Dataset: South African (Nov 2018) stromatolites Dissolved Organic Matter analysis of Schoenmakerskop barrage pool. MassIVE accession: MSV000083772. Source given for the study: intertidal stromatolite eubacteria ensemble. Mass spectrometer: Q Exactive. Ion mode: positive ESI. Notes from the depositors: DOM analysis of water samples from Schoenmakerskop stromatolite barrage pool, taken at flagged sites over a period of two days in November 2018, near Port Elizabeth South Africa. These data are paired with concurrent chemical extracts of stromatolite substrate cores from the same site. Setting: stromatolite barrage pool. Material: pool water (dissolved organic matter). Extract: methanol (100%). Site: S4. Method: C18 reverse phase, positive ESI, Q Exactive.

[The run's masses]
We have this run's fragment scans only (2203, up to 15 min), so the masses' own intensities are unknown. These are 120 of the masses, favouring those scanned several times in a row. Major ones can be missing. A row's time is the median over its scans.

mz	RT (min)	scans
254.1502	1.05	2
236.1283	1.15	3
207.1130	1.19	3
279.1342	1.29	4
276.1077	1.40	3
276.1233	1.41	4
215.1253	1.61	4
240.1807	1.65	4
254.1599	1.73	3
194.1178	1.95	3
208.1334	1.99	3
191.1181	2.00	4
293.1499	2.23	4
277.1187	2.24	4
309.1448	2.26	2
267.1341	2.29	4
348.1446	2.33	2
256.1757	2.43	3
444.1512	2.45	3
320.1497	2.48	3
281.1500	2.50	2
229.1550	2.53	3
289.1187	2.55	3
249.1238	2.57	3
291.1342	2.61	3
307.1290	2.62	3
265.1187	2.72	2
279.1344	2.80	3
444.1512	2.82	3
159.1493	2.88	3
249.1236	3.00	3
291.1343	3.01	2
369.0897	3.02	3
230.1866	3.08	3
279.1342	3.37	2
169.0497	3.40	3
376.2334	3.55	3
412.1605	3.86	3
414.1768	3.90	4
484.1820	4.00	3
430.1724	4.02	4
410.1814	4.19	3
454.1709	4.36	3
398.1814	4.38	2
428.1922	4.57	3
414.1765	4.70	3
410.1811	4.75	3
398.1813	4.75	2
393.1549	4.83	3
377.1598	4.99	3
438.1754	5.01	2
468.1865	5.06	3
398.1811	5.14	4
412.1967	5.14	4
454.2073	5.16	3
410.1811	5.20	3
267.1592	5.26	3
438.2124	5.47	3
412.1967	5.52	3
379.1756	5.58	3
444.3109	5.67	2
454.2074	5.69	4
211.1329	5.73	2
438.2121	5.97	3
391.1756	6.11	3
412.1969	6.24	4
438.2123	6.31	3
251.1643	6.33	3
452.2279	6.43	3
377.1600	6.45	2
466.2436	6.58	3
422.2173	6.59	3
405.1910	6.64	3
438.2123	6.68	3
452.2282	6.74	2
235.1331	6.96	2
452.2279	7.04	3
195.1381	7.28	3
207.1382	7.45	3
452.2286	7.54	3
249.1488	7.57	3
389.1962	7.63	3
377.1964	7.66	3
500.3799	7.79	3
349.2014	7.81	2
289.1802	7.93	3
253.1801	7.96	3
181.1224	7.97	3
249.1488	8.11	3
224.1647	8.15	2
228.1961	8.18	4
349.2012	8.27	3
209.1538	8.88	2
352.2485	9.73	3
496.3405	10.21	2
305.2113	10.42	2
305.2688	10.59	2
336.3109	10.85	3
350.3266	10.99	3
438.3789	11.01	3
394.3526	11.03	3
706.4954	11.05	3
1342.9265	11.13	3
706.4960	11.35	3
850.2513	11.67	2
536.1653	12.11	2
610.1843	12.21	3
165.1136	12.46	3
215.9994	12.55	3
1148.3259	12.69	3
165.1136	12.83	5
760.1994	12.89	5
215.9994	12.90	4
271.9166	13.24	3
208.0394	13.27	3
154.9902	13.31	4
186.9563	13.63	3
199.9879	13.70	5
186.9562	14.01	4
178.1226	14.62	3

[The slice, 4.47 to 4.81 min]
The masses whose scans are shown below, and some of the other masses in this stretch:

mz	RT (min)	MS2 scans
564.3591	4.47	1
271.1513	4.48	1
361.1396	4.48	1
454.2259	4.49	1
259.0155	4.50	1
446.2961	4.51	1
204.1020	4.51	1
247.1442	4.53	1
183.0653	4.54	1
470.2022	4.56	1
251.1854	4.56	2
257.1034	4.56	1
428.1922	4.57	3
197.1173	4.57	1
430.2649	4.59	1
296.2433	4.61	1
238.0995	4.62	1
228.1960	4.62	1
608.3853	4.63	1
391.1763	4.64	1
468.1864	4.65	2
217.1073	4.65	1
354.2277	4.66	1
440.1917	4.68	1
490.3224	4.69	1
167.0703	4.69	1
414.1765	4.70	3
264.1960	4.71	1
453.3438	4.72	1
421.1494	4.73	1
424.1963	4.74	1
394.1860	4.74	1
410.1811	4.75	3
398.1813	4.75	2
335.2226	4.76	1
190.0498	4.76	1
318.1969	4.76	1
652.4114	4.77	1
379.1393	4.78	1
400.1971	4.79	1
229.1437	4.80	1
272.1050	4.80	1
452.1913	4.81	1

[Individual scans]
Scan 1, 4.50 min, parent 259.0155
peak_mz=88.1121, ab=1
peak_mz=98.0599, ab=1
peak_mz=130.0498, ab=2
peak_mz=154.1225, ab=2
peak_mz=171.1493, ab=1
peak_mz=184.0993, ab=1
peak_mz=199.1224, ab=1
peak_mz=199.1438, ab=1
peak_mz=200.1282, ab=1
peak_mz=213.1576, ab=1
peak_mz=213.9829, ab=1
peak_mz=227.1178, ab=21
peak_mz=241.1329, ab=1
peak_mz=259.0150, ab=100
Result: No formula scored well. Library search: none.

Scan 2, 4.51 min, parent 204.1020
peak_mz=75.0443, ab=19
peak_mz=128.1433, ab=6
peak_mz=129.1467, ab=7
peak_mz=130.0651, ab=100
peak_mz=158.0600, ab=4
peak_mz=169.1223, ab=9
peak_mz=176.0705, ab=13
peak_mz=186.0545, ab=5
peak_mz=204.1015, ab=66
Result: Ion formula C12H14NO2+; adduct and structure open.
Fragment ions:
  m/z 204.1015 precursor
  m/z 176.0705 C10H10NO2+ loss of C2H4
  m/z 158.0600 C10H8NO+ loss of C2H6O
  m/z 130.0651 C9H8N+ loss of C3H6O2
  m/z 75.0443 C3H7O2+

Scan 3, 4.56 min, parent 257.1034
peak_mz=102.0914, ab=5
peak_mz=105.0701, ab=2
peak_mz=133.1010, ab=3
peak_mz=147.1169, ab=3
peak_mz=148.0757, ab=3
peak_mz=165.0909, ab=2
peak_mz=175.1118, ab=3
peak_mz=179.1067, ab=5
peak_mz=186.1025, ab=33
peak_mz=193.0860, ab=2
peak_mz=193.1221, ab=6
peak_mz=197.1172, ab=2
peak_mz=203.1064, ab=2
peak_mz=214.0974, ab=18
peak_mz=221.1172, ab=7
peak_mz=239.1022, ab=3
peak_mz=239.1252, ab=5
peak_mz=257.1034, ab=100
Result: [M+H]+ of C13H12N4O2; a weak lead is Lumiflavin, Cc1cc2nc3c(O)nc(=O)nc-3n(C)c2cc1C or something close to it.
Fragment ions:
  m/z 257.1034 precursor
  m/z 214.0974 C12H12N3O+ loss of HNCO
  m/z 186.1025 C11H12N3+ loss of C2HNO2
  m/z 148.0757 C9H10NO+
  m/z 133.1010 C10H13+
  m/z 105.0701 C8H9+
Structure candidates for C13H12N4O2 [M+H]+, most likely first:
  Lumiflavin, Cc1cc2nc3c(O)nc(=O)nc-3n(C)c2cc1C, p=0.18
  other, p=0.82

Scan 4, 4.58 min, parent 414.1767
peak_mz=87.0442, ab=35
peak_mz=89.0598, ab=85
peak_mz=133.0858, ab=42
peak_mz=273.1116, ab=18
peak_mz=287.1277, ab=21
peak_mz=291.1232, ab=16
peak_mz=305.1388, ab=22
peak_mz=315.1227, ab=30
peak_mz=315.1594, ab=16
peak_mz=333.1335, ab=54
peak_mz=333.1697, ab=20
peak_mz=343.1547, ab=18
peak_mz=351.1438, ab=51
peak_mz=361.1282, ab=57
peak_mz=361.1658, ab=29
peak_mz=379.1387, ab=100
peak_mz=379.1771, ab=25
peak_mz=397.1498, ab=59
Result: Ion C19H28NO9+, likely [M+NH4]+ of C19H24O9; structure open. This scan alone may not settle the call.
Fragment ions:
  m/z 397.1498 C19H25O9+ loss of NH3
  m/z 379.1387 C19H23O8+ loss of H2O + NH3
  m/z 361.1282 C19H21O7+ loss of 2 H2O + NH3
  m/z 351.1438 C18H23O7+ loss of CH5NO2
  m/z 333.1335 C18H21O6+
  m/z 315.1227 C18H19O5+
  m/z 305.1388 C17H21O5+
  m/z 291.1232 C16H19O5+
  m/z 287.1277 C17H19O4+
  m/z 273.1116 C16H17O4+
  m/z 133.0858 C6H13O3+
  m/z 89.0598 C4H9O2+
  m/z 87.0442 C4H7O2+

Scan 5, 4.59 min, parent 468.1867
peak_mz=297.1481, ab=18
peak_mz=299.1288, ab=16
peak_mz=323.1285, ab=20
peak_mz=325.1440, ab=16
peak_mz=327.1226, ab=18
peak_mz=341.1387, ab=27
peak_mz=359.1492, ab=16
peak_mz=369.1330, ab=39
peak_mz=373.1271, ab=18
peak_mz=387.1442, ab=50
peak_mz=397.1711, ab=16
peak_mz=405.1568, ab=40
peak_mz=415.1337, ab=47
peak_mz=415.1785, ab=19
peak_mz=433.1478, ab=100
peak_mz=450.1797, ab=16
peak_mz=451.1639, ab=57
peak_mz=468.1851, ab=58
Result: Ion C22H30NO10+, likely [M+NH4]+ of C22H26O10; structure open.
Fragment ions:
  m/z 468.1851 precursor
  m/z 433.1478 C22H25O9+ loss of H2O + NH3
  m/z 387.1442 C21H23O7+
  m/z 373.1271 C20H21O7+
  m/z 369.1330 C21H21O6+
  m/z 359.1492 C20H23O6+
  m/z 341.1387 C20H21O5+
  m/z 327.1226 C19H19O5+
  m/z 325.1440 C20H21O4+
  m/z 323.1285 C20H19O4+
  m/z 297.1481 C19H21O3+

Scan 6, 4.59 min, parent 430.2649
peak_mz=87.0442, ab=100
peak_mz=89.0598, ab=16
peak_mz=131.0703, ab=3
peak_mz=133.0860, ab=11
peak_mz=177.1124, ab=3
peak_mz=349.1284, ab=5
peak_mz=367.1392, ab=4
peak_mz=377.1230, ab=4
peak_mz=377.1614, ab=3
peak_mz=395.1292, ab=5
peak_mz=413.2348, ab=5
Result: Ion C18H40NO10+, likely [M+NH4]+ of C18H36O10; structure open. This scan alone may not settle the call.
Fragment ions:
  m/z 133.0860 C6H13O3+
  m/z 89.0598 C4H9O2+
  m/z 87.0442 C4H7O2+
Structure candidates for C18H36O10 [M+NH4]+, most likely first:
  CC(=O)OCCOCCOCCOCCOCCOCCOCCOCCO (in silico), p=0.09
  COC(=O)CCOCCOCCOCCOCCOCCOCCOCCO, p=0.03
  OCCOCCOCCOCCOC=COCCOCCOCCOCCO (in silico), p=0.03
  other, p=0.85

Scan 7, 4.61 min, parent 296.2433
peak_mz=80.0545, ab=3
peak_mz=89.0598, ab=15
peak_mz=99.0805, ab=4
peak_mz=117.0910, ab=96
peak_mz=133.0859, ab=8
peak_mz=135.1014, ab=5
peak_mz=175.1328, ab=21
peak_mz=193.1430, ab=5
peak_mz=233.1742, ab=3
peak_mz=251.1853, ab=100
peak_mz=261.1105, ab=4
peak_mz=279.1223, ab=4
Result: Tentatively CCOCC(C)OCC(C)OCC(C)OCC(C)O (C14H30O5, [M+NH4]+).
Fragment ions:
  m/z 251.1853 C12H27O5+ loss of C2H7N
  m/z 193.1430 C9H21O4+
  m/z 135.1014 C6H15O3+
  m/z 133.0859 C6H13O3+
  m/z 117.0910 C6H13O2+
  m/z 99.0805 C6H11O+
  m/z 89.0598 C4H9O2+
Structure candidates for C14H30O5 [M+NH4]+, most likely first:
  CCOCC(C)OCC(C)OCC(C)OCC(C)O, p=0.61
  2-[2-[2-(2-ethoxypropoxy)propoxy]propoxy]propan-1-ol, CCOC(C)COC(C)COC(C)COC(C)CO, p=0.06
  other, p=0.33

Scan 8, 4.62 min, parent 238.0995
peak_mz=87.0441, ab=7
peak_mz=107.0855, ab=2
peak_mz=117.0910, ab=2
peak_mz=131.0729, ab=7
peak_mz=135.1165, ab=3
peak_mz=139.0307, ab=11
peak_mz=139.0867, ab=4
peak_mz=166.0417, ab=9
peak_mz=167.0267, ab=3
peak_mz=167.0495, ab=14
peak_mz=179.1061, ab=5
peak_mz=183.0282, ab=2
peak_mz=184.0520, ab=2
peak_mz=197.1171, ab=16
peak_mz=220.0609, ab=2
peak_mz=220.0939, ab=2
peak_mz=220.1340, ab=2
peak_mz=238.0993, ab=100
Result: Ion formula C13H17ClNO+; adduct and structure open.
Fragment ions:
  m/z 238.0993 precursor
  m/z 184.0520 C9H11ClNO+ loss of C4H6
  m/z 167.0495 C9H10ClN+•
  m/z 167.0267 C9H8ClO+ loss of C4H9N
  m/z 166.0417 C9H9ClN+ loss of C4H8O
  m/z 139.0307 C8H8Cl+ loss of C5H9NO
  m/z 135.1165 C10H15+
  m/z 131.0729 C9H9N+•
  m/z 107.0855 C8H11+

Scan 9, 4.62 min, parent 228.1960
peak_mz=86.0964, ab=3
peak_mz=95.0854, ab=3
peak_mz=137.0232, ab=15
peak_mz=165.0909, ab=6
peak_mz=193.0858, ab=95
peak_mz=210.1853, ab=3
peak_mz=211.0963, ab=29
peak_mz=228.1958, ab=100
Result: Ion formula probably C13H26NO2+. This spectrum alone may not be enough to confirm it. Much of the strong signal is not assigned to this ion.

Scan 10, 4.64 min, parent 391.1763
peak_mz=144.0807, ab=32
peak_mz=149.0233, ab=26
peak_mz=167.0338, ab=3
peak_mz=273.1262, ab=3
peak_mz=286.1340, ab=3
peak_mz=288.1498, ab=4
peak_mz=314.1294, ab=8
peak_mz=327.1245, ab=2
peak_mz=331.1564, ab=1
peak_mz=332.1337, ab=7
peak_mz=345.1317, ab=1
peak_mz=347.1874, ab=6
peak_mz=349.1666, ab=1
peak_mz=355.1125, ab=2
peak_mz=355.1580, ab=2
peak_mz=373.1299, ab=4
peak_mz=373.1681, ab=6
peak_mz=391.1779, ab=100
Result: By mass alone: 144.0807 C10H10N+. Tentative formulas, best first: C22H23N4O3+ 0.49. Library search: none.

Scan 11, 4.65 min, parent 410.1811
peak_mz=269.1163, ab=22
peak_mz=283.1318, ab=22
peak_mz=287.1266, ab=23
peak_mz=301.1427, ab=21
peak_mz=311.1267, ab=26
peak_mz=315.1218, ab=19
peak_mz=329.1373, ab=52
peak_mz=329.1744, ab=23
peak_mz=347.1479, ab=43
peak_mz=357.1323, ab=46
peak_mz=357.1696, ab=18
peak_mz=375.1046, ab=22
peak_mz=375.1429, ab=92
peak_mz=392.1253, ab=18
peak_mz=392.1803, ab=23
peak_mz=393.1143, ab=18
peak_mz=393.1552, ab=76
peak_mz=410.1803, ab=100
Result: Ion C20H28NO8+, likely [M+NH4]+ of C20H24O8; structure open.
Fragment ions:
  m/z 410.1803 precursor
  m/z 393.1552 C20H25O8+ loss of NH3
  m/z 375.1429 C20H23O7+ loss of H2O + NH3
  m/z 357.1323 C20H21O6+ loss of 2 H2O + NH3
  m/z 347.1479 C19H23O6+ loss of CH5NO2
  m/z 329.1373 C19H21O5+
  m/z 315.1218 C18H19O5+
  m/z 311.1267 C19H19O4+
  m/z 301.1427 C18H21O4+
  m/z 269.1163 C17H17O3+

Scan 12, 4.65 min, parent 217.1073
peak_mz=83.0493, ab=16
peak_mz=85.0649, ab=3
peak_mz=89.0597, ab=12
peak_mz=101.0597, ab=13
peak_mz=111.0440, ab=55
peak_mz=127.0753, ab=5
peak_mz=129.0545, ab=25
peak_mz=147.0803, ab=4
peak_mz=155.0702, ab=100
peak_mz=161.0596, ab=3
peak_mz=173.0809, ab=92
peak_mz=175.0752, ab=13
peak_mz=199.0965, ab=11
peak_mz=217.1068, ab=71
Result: Ion formula C10H17O5+; adduct and structure open.
Fragment ions:
  m/z 217.1068 precursor
  m/z 199.0965 C10H15O4+ loss of H2O
  m/z 173.0809 C8H13O4+ loss of C2H4O
  m/z 155.0702 C8H11O3+ loss of C2H6O2
  m/z 129.0545 C6H9O3+ loss of C4H8O2
  m/z 127.0753 C7H11O2+ loss of C3H6O3
  m/z 111.0440 C6H7O2+
  m/z 101.0597 C5H9O2+
  m/z 89.0597 C4H9O2+
  m/z 83.0493 C5H7O+

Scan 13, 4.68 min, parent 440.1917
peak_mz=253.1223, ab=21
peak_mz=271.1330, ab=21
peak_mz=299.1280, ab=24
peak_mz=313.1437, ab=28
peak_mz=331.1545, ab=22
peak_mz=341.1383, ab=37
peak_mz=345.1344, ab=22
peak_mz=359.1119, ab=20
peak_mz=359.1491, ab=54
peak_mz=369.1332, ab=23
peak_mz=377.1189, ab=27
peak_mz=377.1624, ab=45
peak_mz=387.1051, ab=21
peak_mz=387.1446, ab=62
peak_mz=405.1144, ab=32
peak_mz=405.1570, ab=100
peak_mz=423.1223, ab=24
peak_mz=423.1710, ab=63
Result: Ion C21H30NO9+, likely [M+NH4]+ of C21H26O9; structure open.
Fragment ions:
  m/z 387.1446 C21H23O7+ loss of 2 H2O + NH3
  m/z 369.1332 C21H21O6+
  m/z 359.1491 C20H23O6+
  m/z 359.1119 C19H19O7+
  m/z 345.1344 C19H21O6+
  m/z 341.1383 C20H21O5+
  m/z 331.1545 C19H23O5+
  m/z 313.1437 C19H21O4+
  m/z 299.1280 C18H19O4+
  m/z 271.1330 C17H19O3+

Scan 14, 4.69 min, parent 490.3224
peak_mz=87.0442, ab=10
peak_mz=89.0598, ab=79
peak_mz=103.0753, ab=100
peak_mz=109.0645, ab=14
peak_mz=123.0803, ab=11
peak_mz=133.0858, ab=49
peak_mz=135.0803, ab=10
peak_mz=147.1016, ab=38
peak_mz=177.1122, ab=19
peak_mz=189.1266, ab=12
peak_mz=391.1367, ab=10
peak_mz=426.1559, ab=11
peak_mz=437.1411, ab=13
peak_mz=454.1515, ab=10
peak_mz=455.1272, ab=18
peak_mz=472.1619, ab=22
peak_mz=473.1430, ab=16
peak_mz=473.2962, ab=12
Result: Tentatively COCCOCCOCCOCCOCCOCCOCCOCCOCCOCCO (C21H44O11, [M+NH4]+).
Fragment ions:
  m/z 473.2962 C21H45O11+ loss of NH3
  m/z 189.1266 C13H17O+
  m/z 177.1122 C8H17O4+
  m/z 147.1016 C7H15O3+
  m/z 135.0803 C9H11O+
  m/z 133.0858 C6H13O3+
  m/z 123.0803 C8H11O+
  m/z 109.0645 C7H9O+
  m/z 103.0753 C5H11O2+
  m/z 89.0598 C4H9O2+
  m/z 87.0442 C4H7O2+
Structure candidates for C21H44O11 [M+NH4]+, most likely first:
  COCCOCCOCCOCCOCCOCCOCCOCCOCCOCCO, p=0.63
  COCCOCCOCCOCCOCC(CO)OCCOCCOCCOCCOC, p=0.03
  other, p=0.34

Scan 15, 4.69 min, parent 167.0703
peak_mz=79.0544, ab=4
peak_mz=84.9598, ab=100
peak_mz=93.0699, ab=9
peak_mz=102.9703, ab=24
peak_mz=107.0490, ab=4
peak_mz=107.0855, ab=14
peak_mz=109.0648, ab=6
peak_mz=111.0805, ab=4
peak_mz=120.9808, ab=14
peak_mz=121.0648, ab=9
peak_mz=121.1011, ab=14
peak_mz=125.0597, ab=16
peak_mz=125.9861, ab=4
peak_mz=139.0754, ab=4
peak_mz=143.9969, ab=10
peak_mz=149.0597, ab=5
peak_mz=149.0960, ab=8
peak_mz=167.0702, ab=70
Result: Ion C9H11O3+, likely [M+H]+ of C9H10O3; structure open. Much of the strong signal is not assigned to this ion.

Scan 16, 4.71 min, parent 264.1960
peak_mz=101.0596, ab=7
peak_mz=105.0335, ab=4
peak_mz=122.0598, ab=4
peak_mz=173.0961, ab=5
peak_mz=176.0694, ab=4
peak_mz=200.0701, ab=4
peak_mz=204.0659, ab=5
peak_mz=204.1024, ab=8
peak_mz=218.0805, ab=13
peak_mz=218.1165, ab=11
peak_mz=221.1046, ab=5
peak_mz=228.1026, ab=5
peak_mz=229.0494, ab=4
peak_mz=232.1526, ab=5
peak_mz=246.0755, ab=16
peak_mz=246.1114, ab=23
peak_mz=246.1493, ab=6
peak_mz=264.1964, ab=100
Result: Ion formula probably C16H26NO2+.

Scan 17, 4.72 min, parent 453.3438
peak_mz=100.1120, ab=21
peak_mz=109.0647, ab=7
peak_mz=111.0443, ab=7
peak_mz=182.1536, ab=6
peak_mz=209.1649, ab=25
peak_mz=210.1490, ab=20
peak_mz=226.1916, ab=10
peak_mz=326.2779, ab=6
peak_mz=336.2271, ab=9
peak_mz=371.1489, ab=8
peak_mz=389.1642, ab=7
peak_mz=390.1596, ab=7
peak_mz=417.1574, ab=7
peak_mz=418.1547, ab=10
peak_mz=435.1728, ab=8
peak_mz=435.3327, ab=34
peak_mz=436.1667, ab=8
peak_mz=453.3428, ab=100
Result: Ion formula probably C24H45N4O4+.
Fragment ions:
  m/z 453.3428 precursor
  m/z 435.3327 C24H43N4O3+ loss of H2O
  m/z 336.2271 C18H30N3O3+
  m/z 226.1916 C12H24N3O+
  m/z 210.1490 C12H20NO2+
  m/z 209.1649 C12H21N2O+
  m/z 182.1536 C11H20NO+
  m/z 111.0443 C6H7O2+
  m/z 109.0647 C7H9O+
  m/z 100.1120 C6H14N+

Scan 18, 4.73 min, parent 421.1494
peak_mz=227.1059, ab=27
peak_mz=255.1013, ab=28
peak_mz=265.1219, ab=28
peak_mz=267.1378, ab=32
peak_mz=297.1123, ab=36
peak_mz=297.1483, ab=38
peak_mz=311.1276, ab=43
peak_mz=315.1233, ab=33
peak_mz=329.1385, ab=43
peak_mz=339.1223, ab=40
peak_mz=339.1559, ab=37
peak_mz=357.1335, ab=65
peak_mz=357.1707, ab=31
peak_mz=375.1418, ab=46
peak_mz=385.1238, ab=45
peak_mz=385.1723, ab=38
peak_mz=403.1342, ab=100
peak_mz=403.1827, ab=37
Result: Ion formula C21H25O9+; adduct and structure open.
Fragment ions:
  m/z 357.1335 C20H21O6+ loss of CH2O2 + H2O
  m/z 339.1223 C20H19O5+
  m/z 329.1385 C19H21O5+ loss of C2H4O4
  m/z 315.1233 C18H19O5+
  m/z 311.1276 C19H19O4+
  m/z 297.1483 C19H21O3+
  m/z 297.1123 C18H17O4+
  m/z 267.1378 C18H19O2+
  m/z 265.1219 C18H17O2+
  m/z 255.1013 C16H15O3+
  m/z 227.1059 C15H15O2+

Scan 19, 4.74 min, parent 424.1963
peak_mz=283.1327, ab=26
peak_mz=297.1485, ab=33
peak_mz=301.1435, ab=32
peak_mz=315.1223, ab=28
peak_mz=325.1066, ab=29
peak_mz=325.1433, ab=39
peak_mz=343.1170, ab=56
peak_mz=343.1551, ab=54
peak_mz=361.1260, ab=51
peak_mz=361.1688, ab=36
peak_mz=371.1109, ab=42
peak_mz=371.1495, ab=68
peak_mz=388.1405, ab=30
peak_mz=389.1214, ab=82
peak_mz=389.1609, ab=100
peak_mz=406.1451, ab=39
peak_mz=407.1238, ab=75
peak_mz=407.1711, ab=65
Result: Ion C21H30NO8+, likely [M+NH4]+ of C21H26O8; structure open.
Fragment ions:
  m/z 407.1711 C21H27O8+ loss of NH3
  m/z 371.1495 C21H23O6+ loss of 2 H2O + NH3
  m/z 343.1551 C20H23O5+
  m/z 343.1170 C19H19O6+
  m/z 325.1433 C20H21O4+
  m/z 325.1066 C19H17O5+
  m/z 315.1223 C18H19O5+
  m/z 301.1435 C18H21O4+
  m/z 297.1485 C19H21O3+
  m/z 283.1327 C18H19O3+

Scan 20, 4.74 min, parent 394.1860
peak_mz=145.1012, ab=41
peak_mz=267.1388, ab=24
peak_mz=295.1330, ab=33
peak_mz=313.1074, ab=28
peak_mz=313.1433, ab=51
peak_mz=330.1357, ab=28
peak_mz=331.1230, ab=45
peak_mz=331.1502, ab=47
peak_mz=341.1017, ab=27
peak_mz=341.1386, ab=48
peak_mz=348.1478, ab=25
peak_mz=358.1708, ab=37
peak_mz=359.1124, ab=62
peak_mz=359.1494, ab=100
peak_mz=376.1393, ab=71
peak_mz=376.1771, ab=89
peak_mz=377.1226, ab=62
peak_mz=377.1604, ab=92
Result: Losses from the precursor: NH3 to 377.1604, H2O + NH3 to 359.1494. By mass alone: 145.1012 C11H13+. No formula scored well. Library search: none.

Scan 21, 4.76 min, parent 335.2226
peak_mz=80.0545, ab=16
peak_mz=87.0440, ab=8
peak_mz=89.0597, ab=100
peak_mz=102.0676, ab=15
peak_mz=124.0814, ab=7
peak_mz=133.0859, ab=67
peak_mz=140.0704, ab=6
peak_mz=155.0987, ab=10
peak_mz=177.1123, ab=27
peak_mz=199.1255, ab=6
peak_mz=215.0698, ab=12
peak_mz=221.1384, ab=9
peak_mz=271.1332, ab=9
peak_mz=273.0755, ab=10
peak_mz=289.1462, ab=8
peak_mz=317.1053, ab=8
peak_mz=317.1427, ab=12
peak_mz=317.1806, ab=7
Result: Ion C20H31O4+, likely [M+H]+ of C20H30O4; structure open.
Fragment ions:
  m/z 87.0440 C4H7O2+

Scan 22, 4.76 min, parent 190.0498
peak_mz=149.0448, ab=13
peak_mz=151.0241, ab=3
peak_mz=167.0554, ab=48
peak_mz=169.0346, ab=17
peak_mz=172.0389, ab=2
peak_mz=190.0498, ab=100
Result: Ion formula C10H8NO3+; adduct and structure open.

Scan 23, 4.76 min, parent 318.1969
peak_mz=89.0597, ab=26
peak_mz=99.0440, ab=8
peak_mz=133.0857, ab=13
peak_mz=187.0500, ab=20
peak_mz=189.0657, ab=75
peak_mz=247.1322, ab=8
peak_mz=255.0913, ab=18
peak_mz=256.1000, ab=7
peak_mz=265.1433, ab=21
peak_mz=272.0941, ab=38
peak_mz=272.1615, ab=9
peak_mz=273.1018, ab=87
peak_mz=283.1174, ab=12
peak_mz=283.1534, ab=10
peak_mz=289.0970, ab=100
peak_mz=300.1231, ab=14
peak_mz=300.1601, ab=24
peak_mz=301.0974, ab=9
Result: By mass alone: 99.0440 C5H7O2+, 89.0597 C4H9O2+. Often a marker: 89.0597 (polyethylene glycol unit); isomers are possible. No formula scored well. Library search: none.

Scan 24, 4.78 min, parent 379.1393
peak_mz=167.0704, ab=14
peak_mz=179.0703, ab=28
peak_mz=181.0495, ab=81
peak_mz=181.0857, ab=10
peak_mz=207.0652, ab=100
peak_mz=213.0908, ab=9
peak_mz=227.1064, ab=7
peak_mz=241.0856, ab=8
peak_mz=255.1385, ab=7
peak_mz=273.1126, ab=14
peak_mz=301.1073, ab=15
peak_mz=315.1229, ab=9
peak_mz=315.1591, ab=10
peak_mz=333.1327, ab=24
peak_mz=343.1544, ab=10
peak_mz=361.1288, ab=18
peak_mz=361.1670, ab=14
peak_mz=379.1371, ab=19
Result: Appears at about the same time as scan 4, and together they fit one molecule, C19H24O9, as [M+NH4]+ there and [M+H-H2O]+ here. So this ion is probably C19H23O8+.
Fragment ions:
  m/z 379.1371 precursor
  m/z 361.1288 C19H21O7+ loss of H2O
  m/z 333.1327 C18H21O6+ loss of CH2O2
  m/z 315.1229 C18H19O5+ loss of CH2O2 + H2O
  m/z 301.1073 C17H17O5+ loss of C2H6O3
  m/z 273.1126 C16H17O4+
  m/z 255.1385 C17H19O2+
  m/z 241.0856 C15H13O3+
  m/z 227.1064 C15H15O2+
  m/z 213.0908 C14H13O2+
  m/z 207.0652 C11H11O4+
  m/z 181.0857 C10H13O3+
  m/z 181.0495 C9H9O4+
  m/z 179.0703 C10H11O3+
  m/z 167.0704 C9H11O3+

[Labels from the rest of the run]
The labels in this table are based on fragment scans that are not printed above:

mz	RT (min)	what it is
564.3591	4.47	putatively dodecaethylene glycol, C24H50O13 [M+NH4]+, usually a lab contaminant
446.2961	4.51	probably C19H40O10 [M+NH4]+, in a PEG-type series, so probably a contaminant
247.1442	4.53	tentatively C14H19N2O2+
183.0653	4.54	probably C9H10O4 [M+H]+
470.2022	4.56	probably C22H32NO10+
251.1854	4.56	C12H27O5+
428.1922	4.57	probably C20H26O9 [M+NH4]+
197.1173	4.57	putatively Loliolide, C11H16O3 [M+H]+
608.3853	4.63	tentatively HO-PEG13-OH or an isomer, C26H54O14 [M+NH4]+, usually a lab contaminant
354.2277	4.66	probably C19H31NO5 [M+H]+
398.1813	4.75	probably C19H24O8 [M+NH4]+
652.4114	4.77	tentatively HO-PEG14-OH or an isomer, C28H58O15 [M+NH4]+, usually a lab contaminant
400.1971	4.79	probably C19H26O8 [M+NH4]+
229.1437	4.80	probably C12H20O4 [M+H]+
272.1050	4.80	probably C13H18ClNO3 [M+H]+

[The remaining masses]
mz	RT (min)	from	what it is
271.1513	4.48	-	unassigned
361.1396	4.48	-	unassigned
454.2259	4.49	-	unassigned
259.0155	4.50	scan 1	unassigned
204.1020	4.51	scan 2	C12H14NO2+
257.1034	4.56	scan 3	tentatively Lumiflavin or an isomer, C13H12N4O2 [M+H]+
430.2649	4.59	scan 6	probably C18H36O10 [M+NH4]+
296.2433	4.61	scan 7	tentatively CCOCC(C)OCC(C)OCC(C)OCC(C)O, C14H30O5 [M+NH4]+, usually a lab contaminant
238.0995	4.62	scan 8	C13H17ClNO+
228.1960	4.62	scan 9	tentatively C13H26NO2+ (the spectrum may be mixed)
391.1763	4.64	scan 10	unassigned
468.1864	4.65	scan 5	probably C22H26O10 [M+NH4]+
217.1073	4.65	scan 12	C10H17O5+
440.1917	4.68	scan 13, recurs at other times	probably C21H26O9 [M+NH4]+ (perhaps background, or a peak's tail)
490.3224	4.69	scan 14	tentatively COCCOCCOCCOCCOCCOCCOCCOCCOCCOCCO, C21H44O11 [M+NH4]+, usually a lab contaminant
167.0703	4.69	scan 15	probably C9H10O3 [M+H]+ (the spectrum may be mixed)
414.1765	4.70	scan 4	probably C19H24O9 [M+NH4]+
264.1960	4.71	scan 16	tentatively C16H26NO2+
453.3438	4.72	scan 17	tentatively C24H45N4O4+
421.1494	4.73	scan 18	C21H25O9+
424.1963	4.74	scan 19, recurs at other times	probably C21H26O8 [M+NH4]+ (perhaps background, or a peak's tail)
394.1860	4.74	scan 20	unassigned
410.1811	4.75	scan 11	probably C20H24O8 [M+NH4]+
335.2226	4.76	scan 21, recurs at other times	probably C20H30O4 [M+H]+ (perhaps background, or a peak's tail)
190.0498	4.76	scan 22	probably C10H8NO3+
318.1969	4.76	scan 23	unassigned
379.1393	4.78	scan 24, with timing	probably [M+H-H2O]+ of the molecule that gives 414.1765 (C19H24O9)
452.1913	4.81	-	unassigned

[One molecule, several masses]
- At 4.70 min, 2 masses probably come from one molecule, C19H24O9: 414.1765 [M+NH4]+ and 379.1393 [M+H-H2O]+.